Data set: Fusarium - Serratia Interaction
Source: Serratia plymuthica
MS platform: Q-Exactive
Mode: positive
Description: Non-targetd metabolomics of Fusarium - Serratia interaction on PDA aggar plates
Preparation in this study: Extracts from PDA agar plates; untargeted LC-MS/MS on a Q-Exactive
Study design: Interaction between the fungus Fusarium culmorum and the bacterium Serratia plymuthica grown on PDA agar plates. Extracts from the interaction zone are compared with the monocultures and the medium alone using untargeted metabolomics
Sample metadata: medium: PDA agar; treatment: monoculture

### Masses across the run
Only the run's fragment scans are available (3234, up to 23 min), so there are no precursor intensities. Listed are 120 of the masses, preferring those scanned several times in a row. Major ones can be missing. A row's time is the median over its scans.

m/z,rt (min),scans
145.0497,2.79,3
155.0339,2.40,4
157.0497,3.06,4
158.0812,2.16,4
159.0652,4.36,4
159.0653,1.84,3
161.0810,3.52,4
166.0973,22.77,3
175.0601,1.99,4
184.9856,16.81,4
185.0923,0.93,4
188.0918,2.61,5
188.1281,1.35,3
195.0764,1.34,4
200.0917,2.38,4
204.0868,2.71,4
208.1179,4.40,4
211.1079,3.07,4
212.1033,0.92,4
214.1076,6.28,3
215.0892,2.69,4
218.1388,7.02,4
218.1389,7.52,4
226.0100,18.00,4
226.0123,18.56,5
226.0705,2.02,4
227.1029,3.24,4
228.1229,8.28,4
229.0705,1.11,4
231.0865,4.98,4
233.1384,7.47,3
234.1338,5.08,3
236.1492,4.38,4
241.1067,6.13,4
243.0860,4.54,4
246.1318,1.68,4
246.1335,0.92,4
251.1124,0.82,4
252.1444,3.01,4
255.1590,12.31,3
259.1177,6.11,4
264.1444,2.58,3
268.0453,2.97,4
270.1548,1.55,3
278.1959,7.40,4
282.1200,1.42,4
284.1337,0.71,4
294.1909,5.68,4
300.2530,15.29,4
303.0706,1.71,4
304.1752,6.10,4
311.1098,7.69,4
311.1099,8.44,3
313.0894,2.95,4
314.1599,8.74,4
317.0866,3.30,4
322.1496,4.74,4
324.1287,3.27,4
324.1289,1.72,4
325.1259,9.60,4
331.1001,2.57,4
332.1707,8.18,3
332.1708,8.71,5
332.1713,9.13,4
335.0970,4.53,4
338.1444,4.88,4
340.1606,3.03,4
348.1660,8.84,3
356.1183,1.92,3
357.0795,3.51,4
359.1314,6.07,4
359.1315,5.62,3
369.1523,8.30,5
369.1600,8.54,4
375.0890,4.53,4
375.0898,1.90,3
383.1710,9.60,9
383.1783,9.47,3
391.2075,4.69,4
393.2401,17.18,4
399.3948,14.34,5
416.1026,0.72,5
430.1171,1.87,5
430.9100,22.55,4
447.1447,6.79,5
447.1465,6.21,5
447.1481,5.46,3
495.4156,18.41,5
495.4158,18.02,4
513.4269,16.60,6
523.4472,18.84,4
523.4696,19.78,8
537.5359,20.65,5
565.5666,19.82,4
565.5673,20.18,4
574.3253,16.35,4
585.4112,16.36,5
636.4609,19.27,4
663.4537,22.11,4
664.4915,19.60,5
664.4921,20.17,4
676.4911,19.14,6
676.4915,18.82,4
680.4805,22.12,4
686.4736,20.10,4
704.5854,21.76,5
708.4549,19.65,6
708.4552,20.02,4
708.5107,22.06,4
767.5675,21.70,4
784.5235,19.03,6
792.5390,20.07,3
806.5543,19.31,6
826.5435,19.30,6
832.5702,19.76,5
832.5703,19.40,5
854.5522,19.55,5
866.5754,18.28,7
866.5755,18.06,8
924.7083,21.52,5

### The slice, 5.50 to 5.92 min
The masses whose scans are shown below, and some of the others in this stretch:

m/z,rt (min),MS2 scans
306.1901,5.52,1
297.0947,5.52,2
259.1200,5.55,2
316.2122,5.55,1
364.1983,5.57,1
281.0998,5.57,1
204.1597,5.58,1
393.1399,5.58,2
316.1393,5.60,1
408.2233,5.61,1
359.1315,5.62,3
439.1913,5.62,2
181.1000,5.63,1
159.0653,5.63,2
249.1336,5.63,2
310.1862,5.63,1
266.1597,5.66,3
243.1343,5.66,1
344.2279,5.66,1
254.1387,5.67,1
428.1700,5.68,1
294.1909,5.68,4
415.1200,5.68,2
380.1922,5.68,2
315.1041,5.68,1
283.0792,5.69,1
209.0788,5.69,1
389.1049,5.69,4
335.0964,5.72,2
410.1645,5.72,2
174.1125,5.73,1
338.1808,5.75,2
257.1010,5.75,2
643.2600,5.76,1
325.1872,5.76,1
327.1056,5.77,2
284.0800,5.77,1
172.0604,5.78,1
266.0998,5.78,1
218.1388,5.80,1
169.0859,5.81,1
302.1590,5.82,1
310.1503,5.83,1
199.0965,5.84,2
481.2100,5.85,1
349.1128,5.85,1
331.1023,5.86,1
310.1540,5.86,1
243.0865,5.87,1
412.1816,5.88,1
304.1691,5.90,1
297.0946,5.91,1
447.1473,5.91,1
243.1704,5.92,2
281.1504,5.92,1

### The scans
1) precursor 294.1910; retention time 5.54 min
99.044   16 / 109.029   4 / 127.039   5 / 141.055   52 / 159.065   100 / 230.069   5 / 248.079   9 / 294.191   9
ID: Composition C13H28NO6+; not identified further.
Peak assignments: m/z 99.044 C5H7O2+; m/z 127.039 C6H7O3+; m/z 141.055 C7H9O3+; m/z 159.065 C7H11O4+; m/z 294.191 C13H28NO6+ (precursor)

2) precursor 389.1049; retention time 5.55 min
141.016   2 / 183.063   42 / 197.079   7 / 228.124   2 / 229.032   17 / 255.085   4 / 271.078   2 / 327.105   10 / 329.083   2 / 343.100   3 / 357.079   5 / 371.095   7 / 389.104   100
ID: C14H22NaO11+; most likely C14H22O11 as [M+Na]+. No structure assigned.
Peak assignments: m/z 141.016 C4H6NaO4+; m/z 183.063 C7H12NaO4+; m/z 197.079 C8H14NaO4+ (loss of C6H8O7); m/z 229.032 C7H10NaO7+ (loss of C7H12O4); m/z 255.085 C10H16NaO6+ (loss of C4H6O5); m/z 271.078 C10H16NaO7+ (loss of C4H6O4); m/z 327.105 C13H20NaO8+ (loss of CH2O3); m/z 329.083 C12H18NaO9+ (loss of C2H4O2); m/z 343.100 C13H20NaO9+ (loss of CH2O2); m/z 357.079 C13H18NaO10+ (loss of CH4O); m/z 371.095 C14H20NaO10+ (loss of H2O); m/z 389.104 C14H22NaO11+ (precursor)

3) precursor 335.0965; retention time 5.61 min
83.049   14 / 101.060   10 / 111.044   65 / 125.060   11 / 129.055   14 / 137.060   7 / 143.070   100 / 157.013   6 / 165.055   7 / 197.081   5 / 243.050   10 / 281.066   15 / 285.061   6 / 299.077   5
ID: Tentative composition C13H19O10+.
Peak assignments: m/z 83.049 C5H7O+; m/z 101.060 C5H9O2+; m/z 111.044 C6H7O2+; m/z 125.060 C7H9O2+; m/z 129.055 C6H9O3+; m/z 137.060 C8H9O2+ (loss of C5H10O8); m/z 143.070 C7H11O3+ (loss of C6H8O7); m/z 157.013 C6H5O5+ (loss of C7H14O5); m/z 165.055 C9H9O3+ (loss of C4H10O7); m/z 197.081 C10H13O4+ (loss of C3H6O6); m/z 243.050 C10H11O7+ (loss of C3H8O3); m/z 281.066 C13H13O7+ (loss of 3 H2O); m/z 285.061 C12H13O8+; m/z 299.077 C13H15O8+ (loss of 2 H2O)

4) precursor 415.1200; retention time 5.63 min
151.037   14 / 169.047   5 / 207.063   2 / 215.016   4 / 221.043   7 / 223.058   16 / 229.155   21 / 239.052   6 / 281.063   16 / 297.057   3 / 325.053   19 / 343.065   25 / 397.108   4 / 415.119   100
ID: C16H24NaO11+; most likely C16H24O11 as [M+Na]+. No structure assigned.
Peak assignments: m/z 151.037 C6H8NaO3+; m/z 169.047 C6H10NaO4+; m/z 207.063 C9H12NaO4+; m/z 215.016 C6H8NaO7+; m/z 221.043 C9H10NaO5+ (loss of C7H14O6); m/z 223.058 C9H12NaO5+ (loss of C7H12O6); m/z 239.052 C9H12NaO6+ (loss of C7H12O5); m/z 281.063 C11H14NaO7+ (loss of C5H10O4); m/z 297.057 C11H14NaO8+ (loss of C5H10O3); m/z 325.053 C12H14NaO9+ (loss of C4H10O2); m/z 415.119 C16H24NaO11+ (precursor)

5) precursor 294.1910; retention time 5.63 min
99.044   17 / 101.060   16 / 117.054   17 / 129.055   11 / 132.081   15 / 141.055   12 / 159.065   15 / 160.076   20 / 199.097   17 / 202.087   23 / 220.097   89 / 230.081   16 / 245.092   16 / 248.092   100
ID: Composition C13H28NO6+; not identified further. This scan alone may not settle the call. Much of the strong signal is not assigned to this ion.

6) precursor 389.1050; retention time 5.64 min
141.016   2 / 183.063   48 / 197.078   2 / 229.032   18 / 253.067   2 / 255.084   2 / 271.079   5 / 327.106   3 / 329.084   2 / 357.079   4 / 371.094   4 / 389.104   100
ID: C14H22NaO11+; most likely C14H22O11 as [M+Na]+. No structure assigned.
Peak assignments: m/z 183.063 C7H12NaO4+; m/z 197.078 C8H14NaO4+ (loss of C6H8O7); m/z 229.032 C7H10NaO7+ (loss of C7H12O4); m/z 253.067 C10H14NaO6+ (loss of C4H8O5); m/z 255.084 C10H16NaO6+ (loss of C4H6O5); m/z 271.079 C10H16NaO7+ (loss of C4H6O4); m/z 327.106 C13H20NaO8+ (loss of CH2O3); m/z 357.079 C13H18NaO10+ (loss of CH4O); m/z 371.094 C14H20NaO10+ (loss of H2O); m/z 389.104 C14H22NaO11+ (precursor)

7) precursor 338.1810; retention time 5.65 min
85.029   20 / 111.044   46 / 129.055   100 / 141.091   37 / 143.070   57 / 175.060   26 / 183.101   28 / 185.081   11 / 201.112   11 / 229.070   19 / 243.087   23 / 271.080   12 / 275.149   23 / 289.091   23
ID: C14H28NO8+; most likely C14H24O8 as [M+NH4]+. No structure assigned.
Peak assignments: m/z 85.029 C4H5O2+; m/z 111.044 C6H7O2+; m/z 129.055 C6H9O3+; m/z 141.091 C8H13O2+ (loss of C6H15NO6); m/z 143.070 C7H11O3+ (loss of C7H17NO5); m/z 175.060 C7H11O5+ (loss of C7H17NO3); m/z 183.101 C10H15O3+; m/z 185.081 C9H13O4+; m/z 201.112 C10H17O4+ (loss of C4H11NO4); m/z 243.087 C11H15O6+; m/z 275.149 C13H23O6+ (loss of CH5NO2)

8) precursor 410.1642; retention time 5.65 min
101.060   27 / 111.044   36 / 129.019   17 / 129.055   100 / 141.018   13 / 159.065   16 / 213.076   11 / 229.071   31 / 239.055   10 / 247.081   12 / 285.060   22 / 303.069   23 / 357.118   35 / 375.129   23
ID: Elutes with scan 4, and together they fit one molecule, C16H24O11, as [M+Na]+ there and [M+NH4]+ here. That would make the ion C16H28NO11+.
Peak assignments: m/z 101.060 C5H9O2+; m/z 111.044 C6H7O2+; m/z 129.019 C5H5O4+; m/z 129.055 C6H9O3+; m/z 141.018 C6H5O4+; m/z 159.065 C7H11O4+; m/z 213.076 C10H13O5+ (loss of C6H15NO6); m/z 229.071 C10H13O6+ (loss of C6H15NO5); m/z 247.081 C10H15O7+ (loss of C6H13NO4); m/z 357.118 C16H21O9+ (loss of 2 H2O + NH3); m/z 375.129 C16H23O10+ (loss of H2O + NH3)

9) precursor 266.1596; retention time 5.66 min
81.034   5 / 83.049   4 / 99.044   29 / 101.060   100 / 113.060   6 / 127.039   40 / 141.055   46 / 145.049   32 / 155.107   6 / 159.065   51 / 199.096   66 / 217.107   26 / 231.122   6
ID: C11H24NO6+; most likely C11H20O6 as [M+NH4]+. No structure assigned.
Peak assignments: m/z 81.034 C5H5O+; m/z 83.049 C5H7O+; m/z 99.044 C5H7O2+; m/z 101.060 C5H9O2+ (loss of C6H15NO4); m/z 113.060 C6H9O2+; m/z 127.039 C6H7O3+; m/z 141.055 C7H9O3+; m/z 145.049 C6H9O4+; m/z 155.107 C9H15O2+; m/z 199.096 C10H15O4+; m/z 217.107 C10H17O5+; m/z 231.122 C11H19O5+ (loss of H2O + NH3)

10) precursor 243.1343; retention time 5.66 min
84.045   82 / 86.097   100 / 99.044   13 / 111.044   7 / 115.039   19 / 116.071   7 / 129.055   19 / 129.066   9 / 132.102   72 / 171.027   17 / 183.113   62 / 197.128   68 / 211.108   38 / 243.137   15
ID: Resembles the [M+H]+ spectrum of Pyroglutamylvaline (CC(C)C(NC(=O)C1CCC(=O)N1)C(=O)O, m/z 229.1183); the precursor differs by +CH2. Formula C11H18N2O4, [M+H]+. The formula is firmer than the structure.
Peak assignments: m/z 84.045 C4H6NO+ (loss of C7H13NO3); m/z 86.097 C5H12N+ (loss of C6H7NO4); m/z 116.071 C5H10NO2+ (loss of C6H9NO2); m/z 129.066 C5H9N2O2+ (loss of C6H10O2); m/z 132.102 C6H14NO2+ (loss of C5H5NO2); m/z 183.113 C9H15N2O2+ (loss of C2H4O2); m/z 197.128 C10H17N2O2+ (loss of CH2O2); m/z 211.108 C10H15N2O3+ (loss of CH4O)

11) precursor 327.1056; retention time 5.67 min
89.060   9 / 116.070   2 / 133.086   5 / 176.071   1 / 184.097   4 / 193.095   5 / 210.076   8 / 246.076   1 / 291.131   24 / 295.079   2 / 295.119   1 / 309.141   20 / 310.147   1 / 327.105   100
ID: Tentative composition C13H20NaO8+. This ion alone may not settle the call.

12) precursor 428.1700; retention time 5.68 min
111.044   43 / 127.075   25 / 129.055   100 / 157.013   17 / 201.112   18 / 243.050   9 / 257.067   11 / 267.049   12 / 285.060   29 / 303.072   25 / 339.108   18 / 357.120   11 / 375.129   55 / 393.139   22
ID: Unassigned.

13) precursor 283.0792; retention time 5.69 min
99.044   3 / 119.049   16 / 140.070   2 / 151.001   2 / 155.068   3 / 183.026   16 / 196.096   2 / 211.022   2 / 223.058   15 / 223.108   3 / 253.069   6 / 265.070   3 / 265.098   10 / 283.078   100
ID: Composition C11H16NaO7+; not identified further.
Peak assignments: m/z 99.044 C5H7O2+ (loss of C6H9NaO5); m/z 119.049 C8H7O+; m/z 151.001 C5H4NaO4+ (loss of C6H12O3); m/z 155.068 C6H12NaO3+ (loss of C5H4O4); m/z 183.026 C6H8NaO5+ (loss of C5H8O2); m/z 211.022 C7H8NaO6+ (loss of C4H8O); m/z 223.058 C9H12NaO5+ (loss of C2H4O2); m/z 253.069 C10H14NaO6+ (loss of CH2O); m/z 283.078 C11H16NaO7+ (precursor)

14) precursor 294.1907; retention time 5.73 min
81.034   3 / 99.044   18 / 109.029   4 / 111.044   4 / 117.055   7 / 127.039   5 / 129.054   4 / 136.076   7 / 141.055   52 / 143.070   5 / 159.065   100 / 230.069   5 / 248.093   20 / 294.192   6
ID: Composition C13H28NO6+; not identified further.
Peak assignments: m/z 99.044 C5H7O2+; m/z 109.029 C6H5O2+; m/z 117.055 C5H9O3+ (loss of C8H19NO3); m/z 127.039 C6H7O3+; m/z 129.054 C6H9O3+; m/z 141.055 C7H9O3+; m/z 143.070 C7H11O3+; m/z 159.065 C7H11O4+; m/z 294.192 C13H28NO6+ (precursor)

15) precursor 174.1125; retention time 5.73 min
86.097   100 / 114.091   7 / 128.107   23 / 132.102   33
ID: [M+H]+ of C8H15NO3; a weak lead is N-acetyl-l-leucine, CC(=O)NC(CC(C)C)C(=O)O or something close to it.
Peak assignments: m/z 86.097 C5H12N+ (loss of C3H4O3); m/z 114.091 C6H12NO+ (loss of C2H4O2); m/z 128.107 C7H14NO+ (loss of CH2O2); m/z 132.102 C6H14NO2+ (loss of C2H2O)

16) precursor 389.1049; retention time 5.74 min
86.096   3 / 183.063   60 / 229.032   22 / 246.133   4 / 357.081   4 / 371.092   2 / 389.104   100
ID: C14H22NaO11+; most likely C14H22O11 as [M+Na]+. No structure assigned.
Peak assignments: m/z 183.063 C7H12NaO4+; m/z 229.032 C7H10NaO7+ (loss of C7H12O4); m/z 357.081 C13H18NaO10+ (loss of CH4O); m/z 389.104 C14H22NaO11+ (precursor)

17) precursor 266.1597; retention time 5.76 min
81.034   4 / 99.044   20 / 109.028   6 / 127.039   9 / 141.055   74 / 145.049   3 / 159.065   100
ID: C11H24NO6+; most likely C11H20O6 as [M+NH4]+. No structure assigned.

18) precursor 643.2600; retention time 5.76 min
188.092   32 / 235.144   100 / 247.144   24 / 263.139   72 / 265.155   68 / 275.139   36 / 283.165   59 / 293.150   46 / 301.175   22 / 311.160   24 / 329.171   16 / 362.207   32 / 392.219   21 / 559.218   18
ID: Unassigned.

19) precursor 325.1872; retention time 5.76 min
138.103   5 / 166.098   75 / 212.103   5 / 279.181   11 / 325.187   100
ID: C15H25N4O4+; most likely C15H24N4O4 as [M+H]+. No structure assigned. This scan alone may not settle the call.
Peak assignments: m/z 138.103 C7H12N3+ (loss of C8H13NO4); m/z 166.098 C8H12N3O+ (loss of C7H13NO3); m/z 212.103 C9H14N3O3+ (loss of C6H11NO); m/z 279.181 C14H23N4O2+ (loss of CH2O2); m/z 325.187 C15H25N4O4+ (precursor)

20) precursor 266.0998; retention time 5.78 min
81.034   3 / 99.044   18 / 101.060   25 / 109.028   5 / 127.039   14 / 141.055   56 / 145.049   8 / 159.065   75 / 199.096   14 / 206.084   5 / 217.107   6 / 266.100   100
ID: C11H17NNaO5+; most likely C11H17NO5 as [M+Na]+. No structure assigned. Likely class: Carboxylic acids and derivatives. This ion alone may not settle the call.
Peak assignments: m/z 81.034 C5H5O+ (loss of C6H12NNaO4); m/z 99.044 C5H7O2+ (loss of C6H10NNaO3); m/z 101.060 C5H9O2+ (loss of C6H8NNaO3); m/z 109.028 C6H5O2+ (loss of C5H12NNaO3); m/z 127.039 C6H7O3+ (loss of C5H10NNaO2); m/z 141.055 C7H9O3+ (loss of C4H8NNaO2); m/z 145.049 C6H9O4+ (loss of C5H8NNaO); m/z 159.065 C7H11O4+ (loss of C4H6NNaO); m/z 199.096 C10H15O4+ (loss of CH2NNaO); m/z 217.107 C10H17O5+ (loss of CNNa); m/z 266.100 C11H17NNaO5+ (precursor)

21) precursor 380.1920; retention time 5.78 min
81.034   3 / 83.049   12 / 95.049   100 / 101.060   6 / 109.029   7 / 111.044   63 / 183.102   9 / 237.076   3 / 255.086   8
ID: Ranked ion formulas (unconfirmed): C16H30NO9+ 0.76. The first would be C16H26O9 as [M+NH4]+. Under C16H30NO9+: assigned product ions: 183.102 C10H15O3+, 111.044 C6H7O2+, 109.029 C6H5O2+, 101.060 C5H9O2+, 95.049 C6H7O+, 83.049 C5H7O+.

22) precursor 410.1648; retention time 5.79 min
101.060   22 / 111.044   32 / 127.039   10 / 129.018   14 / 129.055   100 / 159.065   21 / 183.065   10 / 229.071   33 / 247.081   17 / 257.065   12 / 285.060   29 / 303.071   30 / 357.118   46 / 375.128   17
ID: Appears at about the same time as scan 4, and together they fit one molecule, C16H24O11, as [M+Na]+ there and [M+NH4]+ here. The ion is then C16H28NO11+.
Peak assignments: m/z 101.060 C5H9O2+; m/z 111.044 C6H7O2+; m/z 127.039 C6H7O3+; m/z 129.018 C5H5O4+; m/z 129.055 C6H9O3+; m/z 159.065 C7H11O4+; m/z 183.065 C9H11O4+; m/z 229.071 C10H13O6+ (loss of C6H15NO5); m/z 247.081 C10H15O7+ (loss of C6H13NO4); m/z 357.118 C16H21O9+ (loss of 2 H2O + NH3); m/z 375.128 C16H23O10+ (loss of H2O + NH3)

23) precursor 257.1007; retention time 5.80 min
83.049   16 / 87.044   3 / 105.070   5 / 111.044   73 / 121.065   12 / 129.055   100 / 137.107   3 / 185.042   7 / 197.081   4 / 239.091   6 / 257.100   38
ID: Composition C12H17O6+; not identified further.
Peak assignments: m/z 83.049 C5H7O+ (loss of C7H10O5); m/z 105.070 C8H9+ (loss of C4H8O6); m/z 111.044 C6H7O2+ (loss of C6H10O4); m/z 121.065 C8H9O+ (loss of C4H8O5); m/z 129.055 C6H9O3+ (loss of C6H8O3); m/z 239.091 C12H15O5+ (loss of H2O); m/z 257.100 C12H17O6+ (precursor)

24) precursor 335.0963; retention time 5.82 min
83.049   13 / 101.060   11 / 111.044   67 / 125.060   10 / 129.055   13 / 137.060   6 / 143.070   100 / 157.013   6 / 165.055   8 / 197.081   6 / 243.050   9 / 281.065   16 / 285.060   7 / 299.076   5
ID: Tentative composition C13H19O10+.
Peak assignments: m/z 83.049 C5H7O+; m/z 101.060 C5H9O2+; m/z 111.044 C6H7O2+; m/z 125.060 C7H9O2+; m/z 129.055 C6H9O3+; m/z 137.060 C8H9O2+ (loss of C5H10O8); m/z 143.070 C7H11O3+ (loss of C6H8O7); m/z 157.013 C6H5O5+ (loss of C7H14O5); m/z 165.055 C9H9O3+ (loss of C4H10O7); m/z 197.081 C10H13O4+ (loss of C3H6O6); m/z 243.050 C10H11O7+ (loss of C3H8O3); m/z 281.065 C13H13O7+ (loss of 3 H2O); m/z 285.060 C12H13O8+; m/z 299.076 C13H15O8+ (loss of 2 H2O)

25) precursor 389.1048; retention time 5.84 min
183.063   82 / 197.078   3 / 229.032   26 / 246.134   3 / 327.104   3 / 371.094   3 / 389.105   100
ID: C14H22NaO11+; most likely C14H22O11 as [M+Na]+. No structure assigned.
Peak assignments: m/z 183.063 C7H12NaO4+; m/z 229.032 C7H10NaO7+ (loss of C7H12O4); m/z 389.105 C14H22NaO11+ (precursor)

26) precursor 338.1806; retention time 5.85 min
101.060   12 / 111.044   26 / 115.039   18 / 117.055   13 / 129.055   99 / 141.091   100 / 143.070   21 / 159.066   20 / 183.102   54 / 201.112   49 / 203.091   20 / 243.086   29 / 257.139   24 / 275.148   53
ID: C14H28NO8+; most likely C14H24O8 as [M+NH4]+. No structure assigned.
Peak assignments: m/z 101.060 C5H9O2+; m/z 111.044 C6H7O2+; m/z 115.039 C5H7O3+; m/z 117.055 C5H9O3+; m/z 129.055 C6H9O3+; m/z 141.091 C8H13O2+ (loss of C6H15NO6); m/z 143.070 C7H11O3+ (loss of C7H17NO5); m/z 159.066 C7H11O4+ (loss of C7H17NO4); m/z 183.102 C10H15O3+; m/z 201.112 C10H17O4+ (loss of C4H11NO4); m/z 203.091 C9H15O5+ (loss of C5H13NO3); m/z 243.086 C11H15O6+; m/z 257.139 C13H21O5+; m/z 275.148 C13H23O6+ (loss of CH5NO2)

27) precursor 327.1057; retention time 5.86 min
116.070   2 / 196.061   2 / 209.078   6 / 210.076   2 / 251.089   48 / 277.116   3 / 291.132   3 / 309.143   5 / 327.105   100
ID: Tentative composition C13H20NaO8+.
Peak assignments: m/z 209.078 C9H14NaO4+ (loss of C4H6O4); m/z 251.089 C11H16NaO5+ (loss of C2H4O3); m/z 327.105 C13H20NaO8+ (precursor)

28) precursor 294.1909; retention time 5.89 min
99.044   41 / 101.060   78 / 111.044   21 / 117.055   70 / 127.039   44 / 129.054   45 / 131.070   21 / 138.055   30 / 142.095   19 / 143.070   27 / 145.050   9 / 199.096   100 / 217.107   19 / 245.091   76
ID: Tentative composition C13H28NO6+. This scan alone may not settle the call.
Peak assignments: m/z 99.044 C5H7O2+; m/z 101.060 C5H9O2+ (loss of C8H19NO4); m/z 111.044 C6H7O2+; m/z 117.055 C5H9O3+ (loss of C8H19NO3); m/z 127.039 C6H7O3+; m/z 129.054 C6H9O3+; m/z 131.070 C6H11O3+ (loss of C7H17NO3); m/z 143.070 C7H11O3+; m/z 145.050 C6H9O4+; m/z 199.096 C10H15O4+; m/z 217.107 C10H17O5+

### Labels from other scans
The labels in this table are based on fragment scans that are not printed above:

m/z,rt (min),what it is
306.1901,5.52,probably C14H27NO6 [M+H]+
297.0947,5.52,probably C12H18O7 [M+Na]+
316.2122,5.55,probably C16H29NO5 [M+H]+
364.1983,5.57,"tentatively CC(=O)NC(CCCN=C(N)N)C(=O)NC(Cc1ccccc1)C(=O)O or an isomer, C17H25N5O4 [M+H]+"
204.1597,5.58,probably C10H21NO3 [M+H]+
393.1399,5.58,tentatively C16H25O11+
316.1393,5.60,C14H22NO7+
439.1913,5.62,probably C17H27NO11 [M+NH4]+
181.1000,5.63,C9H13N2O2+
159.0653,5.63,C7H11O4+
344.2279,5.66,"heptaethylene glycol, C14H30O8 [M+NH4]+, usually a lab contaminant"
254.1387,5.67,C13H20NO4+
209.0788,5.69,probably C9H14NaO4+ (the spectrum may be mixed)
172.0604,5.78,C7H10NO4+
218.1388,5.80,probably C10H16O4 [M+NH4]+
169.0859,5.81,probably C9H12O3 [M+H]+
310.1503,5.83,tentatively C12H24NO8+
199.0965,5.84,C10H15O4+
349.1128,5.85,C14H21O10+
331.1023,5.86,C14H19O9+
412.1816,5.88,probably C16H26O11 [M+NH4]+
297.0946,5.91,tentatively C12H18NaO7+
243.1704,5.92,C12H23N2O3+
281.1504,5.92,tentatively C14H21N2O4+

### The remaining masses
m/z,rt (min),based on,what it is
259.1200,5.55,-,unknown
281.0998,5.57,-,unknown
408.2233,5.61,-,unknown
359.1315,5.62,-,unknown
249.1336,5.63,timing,probably [M+H]+ of the molecule that gives 266.1597 (C11H20O6)
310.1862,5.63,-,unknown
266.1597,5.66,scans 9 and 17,probably C11H20O6 [M+NH4]+
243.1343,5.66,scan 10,probably C11H18N2O4 [M+H]+
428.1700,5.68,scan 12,unknown
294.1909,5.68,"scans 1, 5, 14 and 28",C13H28NO6+
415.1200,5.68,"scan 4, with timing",probably [M+Na]+ of the molecule that gives 410.1645 (C16H24O11)
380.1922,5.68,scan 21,unknown
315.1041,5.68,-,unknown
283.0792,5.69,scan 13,C11H16NaO7+
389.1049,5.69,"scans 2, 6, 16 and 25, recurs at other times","probably C14H22O11 [M+Na]+ (perhaps background, or a peak's tail)"
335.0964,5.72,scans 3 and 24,tentatively C13H19O10+
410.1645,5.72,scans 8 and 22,probably C16H24O11 [M+NH4]+
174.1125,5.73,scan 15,"tentatively N-acetyl-l-leucine or an isomer, C8H15NO3 [M+H]+"
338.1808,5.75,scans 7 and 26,probably C14H24O8 [M+NH4]+
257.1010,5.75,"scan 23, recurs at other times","C12H17O6+ (perhaps background, or a peak's tail)"
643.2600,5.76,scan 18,unknown
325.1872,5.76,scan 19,probably C15H24N4O4 [M+H]+
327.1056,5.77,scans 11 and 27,tentatively C13H20NaO8+
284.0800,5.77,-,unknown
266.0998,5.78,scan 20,probably C11H17NO5 [M+Na]+
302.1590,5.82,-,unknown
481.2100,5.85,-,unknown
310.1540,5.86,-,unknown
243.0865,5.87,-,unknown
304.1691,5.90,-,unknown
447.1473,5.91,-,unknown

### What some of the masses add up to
- At 5.66 min, 2 masses probably come from one molecule, C11H20O6: 266.1597 [M+NH4]+ and 249.1336 [M+H]+.
- At 5.72 min, 2 masses probably come from one molecule, C16H24O11: 410.1645 [M+NH4]+ and 415.1200 [M+Na]+.